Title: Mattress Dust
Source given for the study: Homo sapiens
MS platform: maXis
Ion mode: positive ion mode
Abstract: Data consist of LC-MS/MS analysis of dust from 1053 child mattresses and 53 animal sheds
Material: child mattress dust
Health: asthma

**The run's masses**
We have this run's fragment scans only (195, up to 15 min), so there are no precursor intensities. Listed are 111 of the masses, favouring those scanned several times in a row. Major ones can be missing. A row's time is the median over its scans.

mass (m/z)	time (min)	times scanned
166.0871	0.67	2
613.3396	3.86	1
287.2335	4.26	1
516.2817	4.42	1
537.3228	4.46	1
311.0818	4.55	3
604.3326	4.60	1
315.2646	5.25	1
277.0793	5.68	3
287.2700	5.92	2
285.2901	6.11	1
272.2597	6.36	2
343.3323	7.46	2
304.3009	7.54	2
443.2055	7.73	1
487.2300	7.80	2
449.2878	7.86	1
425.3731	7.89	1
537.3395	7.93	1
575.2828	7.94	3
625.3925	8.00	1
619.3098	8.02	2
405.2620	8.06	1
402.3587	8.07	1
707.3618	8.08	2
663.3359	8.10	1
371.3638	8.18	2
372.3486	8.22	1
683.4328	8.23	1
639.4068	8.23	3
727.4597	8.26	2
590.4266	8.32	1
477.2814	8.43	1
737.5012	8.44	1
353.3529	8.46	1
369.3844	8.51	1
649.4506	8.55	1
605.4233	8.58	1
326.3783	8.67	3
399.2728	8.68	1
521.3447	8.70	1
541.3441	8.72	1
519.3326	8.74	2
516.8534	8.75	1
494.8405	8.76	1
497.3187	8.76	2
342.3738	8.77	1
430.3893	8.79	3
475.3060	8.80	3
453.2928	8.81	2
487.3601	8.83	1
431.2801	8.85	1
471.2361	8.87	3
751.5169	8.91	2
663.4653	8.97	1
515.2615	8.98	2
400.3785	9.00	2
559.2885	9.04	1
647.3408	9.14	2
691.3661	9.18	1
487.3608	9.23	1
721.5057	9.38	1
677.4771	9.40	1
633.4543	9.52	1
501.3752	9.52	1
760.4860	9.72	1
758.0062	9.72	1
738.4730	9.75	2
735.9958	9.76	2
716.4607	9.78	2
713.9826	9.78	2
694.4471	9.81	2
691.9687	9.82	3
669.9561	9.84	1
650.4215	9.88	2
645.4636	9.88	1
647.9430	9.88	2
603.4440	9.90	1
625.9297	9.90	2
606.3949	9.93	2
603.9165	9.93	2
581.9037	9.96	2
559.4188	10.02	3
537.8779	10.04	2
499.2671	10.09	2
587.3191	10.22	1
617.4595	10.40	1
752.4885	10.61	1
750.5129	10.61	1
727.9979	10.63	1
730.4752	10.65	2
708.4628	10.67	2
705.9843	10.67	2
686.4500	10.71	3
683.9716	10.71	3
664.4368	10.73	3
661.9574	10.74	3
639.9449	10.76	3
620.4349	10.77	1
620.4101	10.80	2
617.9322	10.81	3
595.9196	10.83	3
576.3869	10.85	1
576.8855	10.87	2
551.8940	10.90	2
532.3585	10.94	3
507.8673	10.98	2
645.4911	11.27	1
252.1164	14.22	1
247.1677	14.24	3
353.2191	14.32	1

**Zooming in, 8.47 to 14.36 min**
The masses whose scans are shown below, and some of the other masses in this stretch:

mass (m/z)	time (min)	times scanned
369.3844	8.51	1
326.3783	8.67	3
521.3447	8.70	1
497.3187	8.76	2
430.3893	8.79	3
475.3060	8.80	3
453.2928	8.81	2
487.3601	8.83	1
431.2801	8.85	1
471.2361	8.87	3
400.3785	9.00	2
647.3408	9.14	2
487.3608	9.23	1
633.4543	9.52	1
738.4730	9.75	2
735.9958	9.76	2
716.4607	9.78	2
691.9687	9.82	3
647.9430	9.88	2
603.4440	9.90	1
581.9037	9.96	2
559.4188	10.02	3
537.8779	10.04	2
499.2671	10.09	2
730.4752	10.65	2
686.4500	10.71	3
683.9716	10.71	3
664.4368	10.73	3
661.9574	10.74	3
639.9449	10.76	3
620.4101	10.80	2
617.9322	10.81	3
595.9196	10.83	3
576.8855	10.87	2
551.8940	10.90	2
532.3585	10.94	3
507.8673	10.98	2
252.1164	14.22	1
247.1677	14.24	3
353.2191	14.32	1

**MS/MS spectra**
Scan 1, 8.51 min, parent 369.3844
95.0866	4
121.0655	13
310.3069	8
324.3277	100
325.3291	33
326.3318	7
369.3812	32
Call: [M+H]+ of C23H48N2O; probably Stearamidopropyl dimethylamine, CCCCCCCCCCCCCCCCCC(=O)NCCCN(C)C or a near isomer.
Peaks: 95.0866: C7H11+; 310.3069: C20H40NO+ loss of C3H9N; 324.3277: C21H42NO+ loss of C2H7N; 369.3812: C23H49N2O+ precursor

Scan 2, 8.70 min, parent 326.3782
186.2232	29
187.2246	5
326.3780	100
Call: [M]+ of C22H48N: Didecyl-dimethylammonium, CCCCCCCCCC[N+](C)(C)CCCCCCCCCC, or an isomer much like it.
Peaks: 186.2232: C12H28N+; 326.3780: C22H48N+ precursor

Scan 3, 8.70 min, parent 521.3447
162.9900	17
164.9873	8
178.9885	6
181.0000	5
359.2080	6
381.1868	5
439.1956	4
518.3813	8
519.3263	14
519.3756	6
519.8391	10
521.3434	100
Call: Ion formula probably C28H50NaO7+.

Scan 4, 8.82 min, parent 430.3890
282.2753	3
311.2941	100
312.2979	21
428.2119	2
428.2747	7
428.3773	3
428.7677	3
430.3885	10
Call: Tentatively bis(2-hydroxyethyl)-methyl-(2-octadecanoyloxyethyl)azanium, CCCCCCCCCCCCCCCCCC(=O)OCC[N+](C)(CCO)CCO or a related isomer (C25H52NO4, [M]+).
Peaks: 311.2941: C20H39O2+; 430.3885: C25H52NO4+ precursor

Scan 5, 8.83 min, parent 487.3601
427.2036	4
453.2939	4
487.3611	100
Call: Ion formula probably C25H52NaO7+. Another ion of the same compound would help confirm this.

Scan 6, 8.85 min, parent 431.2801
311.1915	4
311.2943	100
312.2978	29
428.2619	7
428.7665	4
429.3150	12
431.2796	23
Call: The ion is C26H39O5+. This scan alone may not settle the call.

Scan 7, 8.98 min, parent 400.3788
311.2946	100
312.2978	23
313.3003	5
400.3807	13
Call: Tentatively 2-hydroxyethyl-dimethyl-(2-octadecanoyloxyethyl)azanium, CCCCCCCCCCCCCCCCCC(=O)OCC[N+](C)(C)CCO or a related isomer (C24H50NO3, [M]+).
Peaks: 311.2946: C20H39O2+ loss of C4H11NO; 400.3807: C24H50NO3+ precursor

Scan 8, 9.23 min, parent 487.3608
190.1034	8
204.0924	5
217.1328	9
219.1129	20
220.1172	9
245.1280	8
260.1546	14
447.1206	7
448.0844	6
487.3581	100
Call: Ion formula probably C25H52NaO7+. Another ion of the same compound would help confirm this.

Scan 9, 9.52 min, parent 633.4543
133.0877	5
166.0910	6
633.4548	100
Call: The ion is C32H66NaO10+. Another ion of the same compound would help confirm this.

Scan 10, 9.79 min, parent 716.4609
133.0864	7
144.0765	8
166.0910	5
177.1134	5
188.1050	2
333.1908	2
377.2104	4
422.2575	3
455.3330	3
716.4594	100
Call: Ion formula probably C34H70NO12S+. This scan alone may not settle the call.
Peaks: 166.0910: C6H16NO2S+; 188.1050: C12H14NO+; 422.2575: C20H40NO6S+; 716.4594: C34H70NO12S+ precursor

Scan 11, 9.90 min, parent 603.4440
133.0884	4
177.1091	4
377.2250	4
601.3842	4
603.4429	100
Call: Ion formula probably C31H64NaO9+. This scan alone may not settle the call.

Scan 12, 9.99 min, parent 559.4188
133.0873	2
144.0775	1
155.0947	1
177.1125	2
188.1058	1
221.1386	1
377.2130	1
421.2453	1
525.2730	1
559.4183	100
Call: Likely formula C29H60O8 ([M+Na]+, ion C29H60NaO8+).
Peaks: 377.2130: C16H34NaO8+; 559.4183: C29H60NaO8+ precursor
Candidates for C29H60O8 [M+Na]+, with the chance of each: CCCCCCCCCCCCCOCCOCCOCCOCCOCCOCCOCCOCC (0.36); CCCCCCCCCCCCCCCOCCOCCOCCOCCOCCOCCOCCO (0.15); CCCCCCCCCCCCOCCOCCOCCOCCOCCCCCOCCOCCO (0.04); none of these (0.45)

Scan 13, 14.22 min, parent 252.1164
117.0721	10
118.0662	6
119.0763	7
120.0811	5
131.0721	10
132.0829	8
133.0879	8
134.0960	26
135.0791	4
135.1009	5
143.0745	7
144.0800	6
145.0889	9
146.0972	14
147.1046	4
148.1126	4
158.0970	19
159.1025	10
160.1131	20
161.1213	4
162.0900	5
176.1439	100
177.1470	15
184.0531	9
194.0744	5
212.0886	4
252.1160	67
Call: Candidate ion formulas, none certain: C12H18N3OS+ 0.41. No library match.

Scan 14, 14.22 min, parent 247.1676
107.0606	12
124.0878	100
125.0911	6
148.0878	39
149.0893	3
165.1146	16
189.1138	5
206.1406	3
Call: Ion formula probably C12H19N6+.
Peaks: 107.0606: C6H7N2+; 124.0878: C6H10N3+; 148.0878: C8H10N3+ loss of C4H9N3; 165.1146: C8H13N4+ loss of C4H6N2; 189.1138: C10H13N4+ loss of C2H6N2

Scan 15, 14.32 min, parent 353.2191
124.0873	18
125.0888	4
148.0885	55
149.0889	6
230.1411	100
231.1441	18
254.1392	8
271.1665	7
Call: Candidate ion formulas, none certain: C17H29N4O4+ 0.11. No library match.

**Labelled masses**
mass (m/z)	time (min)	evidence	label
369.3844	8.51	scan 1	likely Stearamidopropyl dimethylamine or an isomer, C23H48N2O [M+H]+, usually a lab contaminant
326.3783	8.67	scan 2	Didecyl-dimethylammonium or an isomer, C22H48N [M]+, usually a lab contaminant
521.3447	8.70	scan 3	tentatively C28H50NaO7+
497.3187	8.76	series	probably an ethoxylated polymer, one of a series with steps of C2H4O
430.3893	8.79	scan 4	tentatively bis(2-hydroxyethyl)-methyl-(2-octadecanoyloxyethyl)azanium or an isomer, C25H52NO4 [M]+, usually a lab contaminant
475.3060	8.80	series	probably an ethoxylated polymer, one of a series with steps of C2H4O
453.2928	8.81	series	probably an ethoxylated polymer, one of a series with steps of C2H4O
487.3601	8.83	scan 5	tentatively C25H52NaO7+
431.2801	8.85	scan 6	probably C26H39O5+, in a PEG-type series, so probably a contaminant
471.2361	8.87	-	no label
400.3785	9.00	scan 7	tentatively 2-hydroxyethyl-dimethyl-(2-octadecanoyloxyethyl)azanium or an isomer, C24H50NO3 [M]+, usually a lab contaminant
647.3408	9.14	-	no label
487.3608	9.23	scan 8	tentatively C25H52NaO7+
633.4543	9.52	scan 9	probably C32H66NaO10+
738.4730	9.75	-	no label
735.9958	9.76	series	probably an ethoxylated polymer, one of a series with steps of C2H4O
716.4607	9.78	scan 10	tentatively C34H70NO12S+
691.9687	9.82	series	probably an ethoxylated polymer, one of a series with steps of C2H4O
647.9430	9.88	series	probably an ethoxylated polymer, one of a series with steps of C2H4O
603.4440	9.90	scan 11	tentatively C31H64NaO9+
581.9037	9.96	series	probably an ethoxylated polymer, one of a series with steps of C2H4O
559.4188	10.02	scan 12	probably C29H60O8 [M+Na]+
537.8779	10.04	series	probably an ethoxylated polymer, one of a series with steps of C2H4O
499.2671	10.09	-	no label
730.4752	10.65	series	probably an ethoxylated polymer, one of a series with steps of C2H4O
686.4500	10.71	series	probably an ethoxylated polymer, one of a series with steps of C2H4O
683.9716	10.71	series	probably an ethoxylated polymer, one of a series with steps of C2H4O
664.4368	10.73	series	probably an ethoxylated polymer, one of a series with steps of C2H4O
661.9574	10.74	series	probably an ethoxylated polymer, one of a series with steps of C2H4O
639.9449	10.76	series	probably an ethoxylated polymer, one of a series with steps of C2H4O
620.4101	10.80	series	probably an ethoxylated polymer, one of a series with steps of C2H4O
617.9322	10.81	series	probably an ethoxylated polymer, one of a series with steps of C2H4O
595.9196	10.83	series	probably an ethoxylated polymer, one of a series with steps of C2H4O
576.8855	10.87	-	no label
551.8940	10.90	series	probably an ethoxylated polymer, one of a series with steps of C2H4O
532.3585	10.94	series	probably an ethoxylated polymer, one of a series with steps of C2H4O
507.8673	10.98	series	probably an ethoxylated polymer, one of a series with steps of C2H4O
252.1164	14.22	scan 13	no label
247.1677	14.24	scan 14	tentatively C12H19N6+
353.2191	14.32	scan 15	no label